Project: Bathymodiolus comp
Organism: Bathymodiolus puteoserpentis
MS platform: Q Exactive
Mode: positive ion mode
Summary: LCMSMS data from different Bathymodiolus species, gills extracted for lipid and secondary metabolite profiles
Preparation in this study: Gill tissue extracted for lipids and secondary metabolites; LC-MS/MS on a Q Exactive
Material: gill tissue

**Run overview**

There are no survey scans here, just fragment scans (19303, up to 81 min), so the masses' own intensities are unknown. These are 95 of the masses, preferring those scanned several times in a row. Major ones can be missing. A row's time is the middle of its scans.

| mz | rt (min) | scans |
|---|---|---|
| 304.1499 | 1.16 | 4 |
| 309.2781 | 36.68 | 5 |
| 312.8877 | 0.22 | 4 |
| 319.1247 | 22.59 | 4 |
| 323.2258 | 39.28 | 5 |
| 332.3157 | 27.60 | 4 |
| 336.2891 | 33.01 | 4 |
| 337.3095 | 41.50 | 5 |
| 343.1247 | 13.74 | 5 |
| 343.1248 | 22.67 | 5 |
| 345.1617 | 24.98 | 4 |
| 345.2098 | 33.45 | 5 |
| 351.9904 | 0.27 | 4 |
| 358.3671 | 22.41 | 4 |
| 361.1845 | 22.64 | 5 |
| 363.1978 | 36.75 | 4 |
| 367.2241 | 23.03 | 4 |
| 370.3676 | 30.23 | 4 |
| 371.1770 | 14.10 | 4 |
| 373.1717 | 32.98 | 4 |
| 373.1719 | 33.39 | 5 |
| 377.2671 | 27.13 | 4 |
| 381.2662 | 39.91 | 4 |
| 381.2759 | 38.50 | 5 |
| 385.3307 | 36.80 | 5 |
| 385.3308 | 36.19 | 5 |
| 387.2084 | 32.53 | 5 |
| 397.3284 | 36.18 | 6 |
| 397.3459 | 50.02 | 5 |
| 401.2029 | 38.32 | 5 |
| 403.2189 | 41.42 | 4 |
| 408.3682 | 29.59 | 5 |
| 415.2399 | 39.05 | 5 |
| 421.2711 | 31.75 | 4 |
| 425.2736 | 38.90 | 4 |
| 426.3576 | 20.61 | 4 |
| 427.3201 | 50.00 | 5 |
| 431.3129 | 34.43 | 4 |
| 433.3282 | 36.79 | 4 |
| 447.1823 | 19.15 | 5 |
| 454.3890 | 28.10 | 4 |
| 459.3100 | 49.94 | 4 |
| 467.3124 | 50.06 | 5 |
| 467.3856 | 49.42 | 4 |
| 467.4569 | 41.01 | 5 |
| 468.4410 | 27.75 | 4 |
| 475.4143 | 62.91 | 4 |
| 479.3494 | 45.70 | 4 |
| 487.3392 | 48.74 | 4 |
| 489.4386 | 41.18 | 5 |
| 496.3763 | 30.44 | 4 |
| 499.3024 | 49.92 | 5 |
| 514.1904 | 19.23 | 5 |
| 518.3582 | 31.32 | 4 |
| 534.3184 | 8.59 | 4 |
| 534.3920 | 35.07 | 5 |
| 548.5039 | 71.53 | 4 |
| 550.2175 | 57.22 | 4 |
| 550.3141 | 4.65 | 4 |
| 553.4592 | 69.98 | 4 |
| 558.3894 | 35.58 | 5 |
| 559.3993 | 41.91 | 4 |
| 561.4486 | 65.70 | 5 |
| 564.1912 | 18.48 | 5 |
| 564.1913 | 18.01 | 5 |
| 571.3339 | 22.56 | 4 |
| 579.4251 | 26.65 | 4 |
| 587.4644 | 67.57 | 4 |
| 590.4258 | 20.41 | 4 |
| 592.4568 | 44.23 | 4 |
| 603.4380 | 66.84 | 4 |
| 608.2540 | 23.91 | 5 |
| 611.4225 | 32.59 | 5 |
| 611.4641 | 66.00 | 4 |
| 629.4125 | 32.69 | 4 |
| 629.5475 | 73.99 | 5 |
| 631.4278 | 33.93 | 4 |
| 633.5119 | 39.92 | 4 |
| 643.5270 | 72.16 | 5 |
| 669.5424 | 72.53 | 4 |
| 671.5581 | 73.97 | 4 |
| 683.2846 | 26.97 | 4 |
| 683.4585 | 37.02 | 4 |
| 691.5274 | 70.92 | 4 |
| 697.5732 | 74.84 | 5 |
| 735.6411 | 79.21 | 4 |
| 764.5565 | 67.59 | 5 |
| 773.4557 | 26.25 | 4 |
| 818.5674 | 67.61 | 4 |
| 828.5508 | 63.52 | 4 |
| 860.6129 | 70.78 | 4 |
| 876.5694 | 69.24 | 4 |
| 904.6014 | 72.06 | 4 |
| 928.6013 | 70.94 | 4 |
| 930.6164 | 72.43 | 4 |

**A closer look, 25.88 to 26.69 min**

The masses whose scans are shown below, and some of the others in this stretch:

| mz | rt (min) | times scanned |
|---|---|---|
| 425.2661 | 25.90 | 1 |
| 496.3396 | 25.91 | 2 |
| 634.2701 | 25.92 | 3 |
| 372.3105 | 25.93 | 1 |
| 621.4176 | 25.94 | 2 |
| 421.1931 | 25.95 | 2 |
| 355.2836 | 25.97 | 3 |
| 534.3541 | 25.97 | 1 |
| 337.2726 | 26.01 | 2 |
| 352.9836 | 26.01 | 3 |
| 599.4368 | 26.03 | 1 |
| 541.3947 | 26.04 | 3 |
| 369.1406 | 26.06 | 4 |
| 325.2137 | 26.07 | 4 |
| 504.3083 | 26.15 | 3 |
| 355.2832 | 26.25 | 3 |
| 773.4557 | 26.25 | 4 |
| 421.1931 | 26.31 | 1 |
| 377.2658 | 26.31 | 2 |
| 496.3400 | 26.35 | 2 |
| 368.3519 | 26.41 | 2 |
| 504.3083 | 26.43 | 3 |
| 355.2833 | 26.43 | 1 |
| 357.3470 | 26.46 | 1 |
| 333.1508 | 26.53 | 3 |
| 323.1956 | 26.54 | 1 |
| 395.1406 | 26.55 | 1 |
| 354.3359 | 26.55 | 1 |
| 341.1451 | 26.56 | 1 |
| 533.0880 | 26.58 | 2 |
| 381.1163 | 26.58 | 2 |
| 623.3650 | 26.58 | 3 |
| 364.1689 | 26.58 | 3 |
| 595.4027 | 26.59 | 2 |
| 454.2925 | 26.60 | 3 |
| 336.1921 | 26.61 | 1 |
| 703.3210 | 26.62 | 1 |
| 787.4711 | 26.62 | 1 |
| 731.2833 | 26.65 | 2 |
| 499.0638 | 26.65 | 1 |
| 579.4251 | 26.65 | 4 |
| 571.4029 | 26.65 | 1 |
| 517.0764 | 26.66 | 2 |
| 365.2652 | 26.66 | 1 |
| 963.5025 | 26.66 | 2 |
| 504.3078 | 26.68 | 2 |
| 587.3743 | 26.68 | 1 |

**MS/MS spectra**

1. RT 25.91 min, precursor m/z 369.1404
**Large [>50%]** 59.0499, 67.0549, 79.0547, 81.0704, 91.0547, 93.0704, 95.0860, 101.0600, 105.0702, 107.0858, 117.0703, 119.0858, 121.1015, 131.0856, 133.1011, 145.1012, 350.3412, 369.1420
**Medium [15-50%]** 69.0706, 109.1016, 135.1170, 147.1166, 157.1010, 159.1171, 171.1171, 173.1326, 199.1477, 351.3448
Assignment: Small ions: 173.1326 C13H17+, 171.1171 C13H15+, 159.1171 C12H15+, 157.1010 C12H13+, 145.1012 C11H13+, 135.1170 C10H15+, 133.1011 C10H13+, 131.0856 C10H11+, 121.1015 C9H13+, 119.0858 C9H11+, 117.0703 C9H9+, 109.1016 C8H13+, 107.0858 C8H11+, 105.0702 C8H9+, 101.0600 C5H9O2+, 95.0860 C7H11+, 93.0704 C7H9+, 91.0547 C7H7+, 81.0704 C6H9+, 79.0547 C6H7+, 69.0706 C5H9+, 67.0549 C5H7+. Often a marker: 91.0547 (benzyl or tropylium); isomers are possible. Formula: undetermined. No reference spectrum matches.

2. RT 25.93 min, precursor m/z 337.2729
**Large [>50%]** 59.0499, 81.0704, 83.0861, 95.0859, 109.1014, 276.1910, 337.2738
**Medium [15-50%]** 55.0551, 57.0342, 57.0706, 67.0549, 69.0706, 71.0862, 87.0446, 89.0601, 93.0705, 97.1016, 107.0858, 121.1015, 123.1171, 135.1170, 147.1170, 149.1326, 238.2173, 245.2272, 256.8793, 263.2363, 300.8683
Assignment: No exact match. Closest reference: MG 18:1 ([M+H-H2O]+ 339.2894), shifted by -2.0157 (-H2). (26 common, 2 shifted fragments) Ion formula C21H37O3+. The scaffold is a hypothesis.
Annotated peaks:
  55.0551 C4H7+
  57.0342 C3H5O+
  57.0706 C4H9+
  67.0549 C5H7+
  69.0706 C5H9+
  71.0862 C5H11+
  81.0704 C6H9+
  83.0861 C6H11+
  93.0705 C7H9+
  95.0859 C7H11+
  97.1016 C7H13+
  107.0858 C8H11+
  109.1014 C8H13+
  121.1015 C9H13+
  123.1171 C9H15+
  135.1170 C10H15+
  147.1170 C11H15+
  149.1326 C11H17+
  245.2272 C18H29+ (C3H8O3 lost)
  337.2738 precursor

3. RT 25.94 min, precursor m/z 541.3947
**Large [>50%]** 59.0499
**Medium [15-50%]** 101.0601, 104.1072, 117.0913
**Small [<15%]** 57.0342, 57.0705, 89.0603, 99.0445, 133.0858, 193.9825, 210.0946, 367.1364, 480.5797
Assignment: PPG (9), CC(O)COC(C)COC(C)COC(C)COC(C)COC(C)COC(C)COC(C)COC(C)CO or a close isomer (C27H56O10, [M+H]+). Class: Organooxygen compounds.
Annotated peaks:
  57.0342 C3H5O+
  59.0499 C3H7O+
  89.0603 C4H9O2+
  101.0601 C5H9O2+
  117.0913 C6H13O2+
Candidates for C27H56O10 [M+H]+, with the chance of each:
  PPG (9), CC(O)COC(C)COC(C)COC(C)COC(C)COC(C)COC(C)COC(C)COC(C)CO 0.46
  not listed 0.54

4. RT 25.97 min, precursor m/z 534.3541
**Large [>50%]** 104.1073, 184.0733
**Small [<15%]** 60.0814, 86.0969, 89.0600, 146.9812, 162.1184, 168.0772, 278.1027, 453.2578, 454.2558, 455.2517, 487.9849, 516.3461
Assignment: Likely formula C27H52NO7P ([M+H]+, ion C27H53NO7P+). Class: Glycerophospholipids.
Annotated peaks:
  86.0969 C5H12N+
  104.1073 C5H14NO+
  184.0733 C5H15NO4P+

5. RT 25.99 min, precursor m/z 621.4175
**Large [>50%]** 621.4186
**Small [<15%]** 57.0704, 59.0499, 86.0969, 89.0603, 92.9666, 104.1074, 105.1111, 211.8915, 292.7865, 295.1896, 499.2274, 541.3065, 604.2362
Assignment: Composition C30H62NaO11+; not identified further. This ion alone may not settle the call.

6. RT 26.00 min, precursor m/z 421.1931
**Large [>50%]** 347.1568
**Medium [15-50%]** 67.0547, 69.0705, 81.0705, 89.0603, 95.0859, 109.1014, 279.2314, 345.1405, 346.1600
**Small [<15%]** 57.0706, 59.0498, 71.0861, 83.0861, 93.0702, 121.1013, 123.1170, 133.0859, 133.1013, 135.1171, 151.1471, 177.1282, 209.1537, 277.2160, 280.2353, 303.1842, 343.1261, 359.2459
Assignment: Small ions: 135.1171 C10H15+, 133.1013 C10H13+, 133.0859 C6H13O3+, 123.1170 C9H15+, 121.1013 C9H13+, 109.1014 C8H13+, 95.0859 C7H11+, 93.0702 C7H9+, 89.0603 C4H9O2+, 83.0861 C6H11+, 81.0705 C6H9+, 71.0861 C5H11+, 69.0705 C5H9+, 67.0547 C5H7+, 59.0498 C3H7O+, 57.0706 C4H9+. Often a marker: 89.0603 (polyethylene glycol unit); isomers are possible. Formula: undetermined. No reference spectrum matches.

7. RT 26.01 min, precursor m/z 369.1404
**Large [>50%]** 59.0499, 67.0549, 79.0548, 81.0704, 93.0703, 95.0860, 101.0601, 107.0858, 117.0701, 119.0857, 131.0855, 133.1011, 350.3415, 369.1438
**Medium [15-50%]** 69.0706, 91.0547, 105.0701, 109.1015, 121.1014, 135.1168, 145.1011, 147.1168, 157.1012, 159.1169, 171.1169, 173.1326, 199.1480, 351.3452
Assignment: Small ions: 173.1326 C13H17+, 171.1169 C13H15+, 159.1169 C12H15+, 157.1012 C12H13+, 147.1168 C11H15+, 145.1011 C11H13+, 135.1168 C10H15+, 133.1011 C10H13+, 131.0855 C10H11+, 121.1014 C9H13+, 119.0857 C9H11+, 117.0701 C9H9+, 109.1015 C8H13+, 107.0858 C8H11+, 105.0701 C8H9+, 101.0601 C5H9O2+, 95.0860 C7H11+, 93.0703 C7H9+, 91.0547 C7H7+, 81.0704 C6H9+, 79.0548 C6H7+, 69.0706 C5H9+, 67.0549 C5H7+. Often a marker: 91.0547 (benzyl or tropylium); isomers are possible. Formula: undetermined. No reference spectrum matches.

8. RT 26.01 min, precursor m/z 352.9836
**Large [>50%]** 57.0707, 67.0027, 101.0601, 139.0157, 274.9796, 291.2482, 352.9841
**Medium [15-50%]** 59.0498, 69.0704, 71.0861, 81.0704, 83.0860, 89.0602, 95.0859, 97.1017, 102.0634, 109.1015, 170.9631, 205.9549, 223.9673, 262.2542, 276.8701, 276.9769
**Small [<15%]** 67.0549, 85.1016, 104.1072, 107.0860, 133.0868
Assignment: Small ions: 133.0868 C6H13O3+, 109.1015 C8H13+, 107.0860 C8H11+, 104.1072 C5H14NO+, 101.0601 C5H9O2+, 97.1017 C7H13+, 95.0859 C7H11+, 89.0602 C4H9O2+, 85.1016 C6H13+, 83.0860 C6H11+, 81.0704 C6H9+, 71.0861 C5H11+, 69.0704 C5H9+, 67.0549 C5H7+, 59.0498 C3H7O+. Often a marker: 89.0602 (polyethylene glycol unit); isomers are possible. Formula: undetermined. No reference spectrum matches.

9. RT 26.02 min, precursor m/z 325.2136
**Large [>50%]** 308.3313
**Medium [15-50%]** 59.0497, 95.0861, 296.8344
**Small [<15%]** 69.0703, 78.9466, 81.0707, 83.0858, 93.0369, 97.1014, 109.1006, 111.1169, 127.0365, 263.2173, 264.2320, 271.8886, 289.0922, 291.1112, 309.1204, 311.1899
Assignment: Small ions: 111.1169 C8H15+, 97.1014 C7H13+, 95.0861 C7H11+, 83.0858 C6H11+, 69.0703 C5H9+, 59.0497 C3H7O+. Formula: undetermined. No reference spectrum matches.

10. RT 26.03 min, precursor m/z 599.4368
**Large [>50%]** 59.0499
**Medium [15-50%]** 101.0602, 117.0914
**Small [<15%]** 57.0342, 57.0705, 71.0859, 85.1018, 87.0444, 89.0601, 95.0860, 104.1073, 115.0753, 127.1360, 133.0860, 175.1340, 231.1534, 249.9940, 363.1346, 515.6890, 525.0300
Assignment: Tentatively CC(O)COC(C)COC(C)COC(C)COC(C)COCC(C)OCC(C)OCC(C)OCC(C)OCC(C)O or a related isomer (C30H62O11, [M+H]+). Class: Organooxygen compounds.
Annotated peaks:
  57.0342 C3H5O+
  59.0499 C3H7O+
  87.0444 C4H7O2+
  89.0601 C4H9O2+
  101.0602 C5H9O2+
  117.0914 C6H13O2+
  133.0860 C6H13O3+

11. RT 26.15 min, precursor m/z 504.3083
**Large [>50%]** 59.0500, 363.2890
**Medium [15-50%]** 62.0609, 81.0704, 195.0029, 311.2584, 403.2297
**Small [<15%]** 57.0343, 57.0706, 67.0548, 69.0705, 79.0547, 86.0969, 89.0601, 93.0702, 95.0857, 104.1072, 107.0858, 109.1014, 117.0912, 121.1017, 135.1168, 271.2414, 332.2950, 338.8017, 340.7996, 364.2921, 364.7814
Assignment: lysophosphatidylethanolamine; LPE 20:3; C25H46NO7P; [M+H]+.
Annotated peaks:
  57.0343 C3H5O+
  57.0706 C4H9+
  59.0500 C3H7O+
  62.0609 C2H8NO+
  67.0548 C5H7+
  69.0705 C5H9+
  79.0547 C6H7+
  81.0704 C6H9+
  93.0702 C7H9+
  95.0857 C7H11+
  107.0858 C8H11+
  109.1014 C8H13+
  117.0912 C6H13O2+
  121.1017 C9H13+
  135.1168 C10H15+
  311.2584 C19H35O3+
  332.2950 C22H38NO+

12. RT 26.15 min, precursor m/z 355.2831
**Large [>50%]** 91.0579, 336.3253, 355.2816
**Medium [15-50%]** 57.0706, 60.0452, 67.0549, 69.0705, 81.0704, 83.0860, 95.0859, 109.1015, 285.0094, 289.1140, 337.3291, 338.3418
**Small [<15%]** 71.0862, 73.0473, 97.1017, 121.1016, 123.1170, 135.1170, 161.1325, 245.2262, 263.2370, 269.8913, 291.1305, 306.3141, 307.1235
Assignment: Small ions: 135.1170 C10H15+, 123.1170 C9H15+, 121.1016 C9H13+, 109.1015 C8H13+, 97.1017 C7H13+, 95.0859 C7H11+, 83.0860 C6H11+, 81.0704 C6H9+, 71.0862 C5H11+, 69.0705 C5H9+, 67.0549 C5H7+. Formula: undetermined. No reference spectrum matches.

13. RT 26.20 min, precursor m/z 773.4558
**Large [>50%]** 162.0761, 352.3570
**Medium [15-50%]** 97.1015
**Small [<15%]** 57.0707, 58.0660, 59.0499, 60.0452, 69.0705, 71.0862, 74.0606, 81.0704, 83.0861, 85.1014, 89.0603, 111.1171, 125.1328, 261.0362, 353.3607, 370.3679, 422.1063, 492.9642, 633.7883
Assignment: Small ions: 125.1328 C9H17+, 111.1171 C8H15+, 97.1015 C7H13+, 85.1014 C6H13+, 83.0861 C6H11+, 71.0862 C5H11+, 69.0705 C5H9+. Formula: undetermined. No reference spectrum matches.

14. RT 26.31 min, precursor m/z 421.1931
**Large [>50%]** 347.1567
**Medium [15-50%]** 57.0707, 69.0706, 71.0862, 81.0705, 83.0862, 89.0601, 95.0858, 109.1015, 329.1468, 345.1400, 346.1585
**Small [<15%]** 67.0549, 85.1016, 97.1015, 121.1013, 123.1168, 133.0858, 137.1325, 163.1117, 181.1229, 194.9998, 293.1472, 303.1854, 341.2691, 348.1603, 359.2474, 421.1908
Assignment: Small ions: 137.1325 C10H17+, 123.1168 C9H15+, 121.1013 C9H13+, 109.1015 C8H13+, 97.1015 C7H13+, 95.0858 C7H11+, 89.0601 C4H9O2+, 85.1016 C6H13+, 83.0862 C6H11+, 81.0705 C6H9+, 71.0862 C5H11+, 69.0706 C5H9+, 67.0549 C5H7+. Often a marker: 89.0601 (polyethylene glycol unit); isomers are possible. Formula: undetermined. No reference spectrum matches.

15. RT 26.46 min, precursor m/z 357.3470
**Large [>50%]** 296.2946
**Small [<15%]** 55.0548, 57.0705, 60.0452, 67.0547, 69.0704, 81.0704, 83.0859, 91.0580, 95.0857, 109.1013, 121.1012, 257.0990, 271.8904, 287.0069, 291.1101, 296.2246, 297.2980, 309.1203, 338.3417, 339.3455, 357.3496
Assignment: Tentative formulas, best first: C21H45N2O2+ 0.37. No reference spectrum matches.

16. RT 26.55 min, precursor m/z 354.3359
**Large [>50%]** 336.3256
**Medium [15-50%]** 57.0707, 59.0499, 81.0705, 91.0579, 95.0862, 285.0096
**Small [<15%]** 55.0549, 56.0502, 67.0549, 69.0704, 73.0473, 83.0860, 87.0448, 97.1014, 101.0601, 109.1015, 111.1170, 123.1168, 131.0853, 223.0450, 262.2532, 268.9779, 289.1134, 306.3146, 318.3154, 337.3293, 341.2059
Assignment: Composition C22H44NO2+; not identified further.

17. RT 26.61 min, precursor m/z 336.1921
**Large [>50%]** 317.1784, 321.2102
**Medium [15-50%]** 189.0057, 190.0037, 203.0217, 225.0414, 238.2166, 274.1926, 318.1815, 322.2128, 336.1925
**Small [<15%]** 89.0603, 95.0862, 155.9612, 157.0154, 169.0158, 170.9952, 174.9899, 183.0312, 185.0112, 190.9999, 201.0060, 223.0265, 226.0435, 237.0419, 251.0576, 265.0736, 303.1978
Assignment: Precursor loses H3PO4 to 238.2166. Small ions: 95.0862 C7H11+, 89.0603 C4H9O2+. Formula: undetermined. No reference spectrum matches.

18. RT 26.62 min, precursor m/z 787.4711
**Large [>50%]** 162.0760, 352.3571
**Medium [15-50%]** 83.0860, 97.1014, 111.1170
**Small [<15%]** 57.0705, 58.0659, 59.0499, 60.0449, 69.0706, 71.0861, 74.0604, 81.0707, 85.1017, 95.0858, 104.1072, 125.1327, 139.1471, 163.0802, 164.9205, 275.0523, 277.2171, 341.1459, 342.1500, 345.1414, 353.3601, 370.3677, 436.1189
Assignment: Small ions: 125.1327 C9H17+, 111.1170 C8H15+, 97.1014 C7H13+, 83.0860 C6H11+, 71.0861 C5H11+, 69.0706 C5H9+, 57.0705 C4H9+. Formula: undetermined. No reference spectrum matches.

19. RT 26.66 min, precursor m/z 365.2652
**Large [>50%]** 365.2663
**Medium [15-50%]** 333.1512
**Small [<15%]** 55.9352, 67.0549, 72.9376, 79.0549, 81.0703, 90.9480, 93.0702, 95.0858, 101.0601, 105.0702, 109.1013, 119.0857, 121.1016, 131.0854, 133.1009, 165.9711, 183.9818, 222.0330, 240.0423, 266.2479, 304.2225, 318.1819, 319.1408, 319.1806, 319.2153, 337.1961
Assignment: Best ion formula, uncertain: C20H38NaO4+. This ion alone may not settle the call.

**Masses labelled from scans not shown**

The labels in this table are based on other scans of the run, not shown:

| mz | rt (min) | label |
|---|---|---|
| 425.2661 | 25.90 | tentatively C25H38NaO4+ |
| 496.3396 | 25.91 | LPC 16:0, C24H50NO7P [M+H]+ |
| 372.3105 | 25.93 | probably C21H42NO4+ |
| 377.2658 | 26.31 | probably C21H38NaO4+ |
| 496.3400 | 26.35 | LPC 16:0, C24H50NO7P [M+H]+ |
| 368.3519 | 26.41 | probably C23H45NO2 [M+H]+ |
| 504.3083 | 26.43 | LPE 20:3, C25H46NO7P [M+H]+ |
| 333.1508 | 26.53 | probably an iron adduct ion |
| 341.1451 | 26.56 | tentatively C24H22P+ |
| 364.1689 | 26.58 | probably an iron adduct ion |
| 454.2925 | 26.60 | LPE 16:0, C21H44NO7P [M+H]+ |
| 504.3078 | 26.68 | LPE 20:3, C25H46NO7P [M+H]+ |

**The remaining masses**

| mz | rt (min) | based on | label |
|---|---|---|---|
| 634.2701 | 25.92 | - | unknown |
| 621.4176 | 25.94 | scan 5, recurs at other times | probably C30H62NaO11+ (perhaps background, or a peak's tail) |
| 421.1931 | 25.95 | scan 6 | unknown |
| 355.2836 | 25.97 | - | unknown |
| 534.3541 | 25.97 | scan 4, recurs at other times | probably C27H52NO7P [M+H]+ (perhaps background, or a peak's tail) |
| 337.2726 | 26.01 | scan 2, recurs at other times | C21H37O3+ (perhaps background, or a peak's tail) |
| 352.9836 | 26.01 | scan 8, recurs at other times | unknown (perhaps background, or a peak's tail) |
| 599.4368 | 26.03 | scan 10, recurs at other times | tentatively CC(O)COC(C)COC(C)COC(C)COC(C)COCC(C)OCC(C)OCC(C)OCC(C)OCC(C)O or an isomer, C30H62O11 [M+H]+, usually a lab contaminant (perhaps background, or a peak's tail) |
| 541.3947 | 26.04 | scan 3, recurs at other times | PPG (9) or an isomer, C27H56O10 [M+H]+, usually a lab contaminant (perhaps background, or a peak's tail) |
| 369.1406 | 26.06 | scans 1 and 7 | unknown |
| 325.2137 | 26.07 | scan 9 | unknown |
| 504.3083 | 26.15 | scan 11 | LPE 20:3, C25H46NO7P [M+H]+ |
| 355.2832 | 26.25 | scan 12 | unknown |
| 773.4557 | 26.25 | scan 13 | unknown |
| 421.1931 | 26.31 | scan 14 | unknown |
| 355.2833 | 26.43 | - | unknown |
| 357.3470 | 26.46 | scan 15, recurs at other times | unknown (perhaps background, or a peak's tail) |
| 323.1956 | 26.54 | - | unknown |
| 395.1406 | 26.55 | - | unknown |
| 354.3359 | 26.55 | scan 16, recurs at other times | probably C22H44NO2+ (perhaps background, or a peak's tail) |
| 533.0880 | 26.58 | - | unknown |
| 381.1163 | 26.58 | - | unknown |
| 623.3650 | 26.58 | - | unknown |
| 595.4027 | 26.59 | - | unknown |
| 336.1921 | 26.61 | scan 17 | unknown |
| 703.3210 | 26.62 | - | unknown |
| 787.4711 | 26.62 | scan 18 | unknown |
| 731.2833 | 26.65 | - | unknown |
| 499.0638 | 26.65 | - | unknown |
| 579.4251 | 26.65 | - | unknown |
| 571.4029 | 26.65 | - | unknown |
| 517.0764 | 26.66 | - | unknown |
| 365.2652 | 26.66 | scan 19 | tentatively C20H38NaO4+ |
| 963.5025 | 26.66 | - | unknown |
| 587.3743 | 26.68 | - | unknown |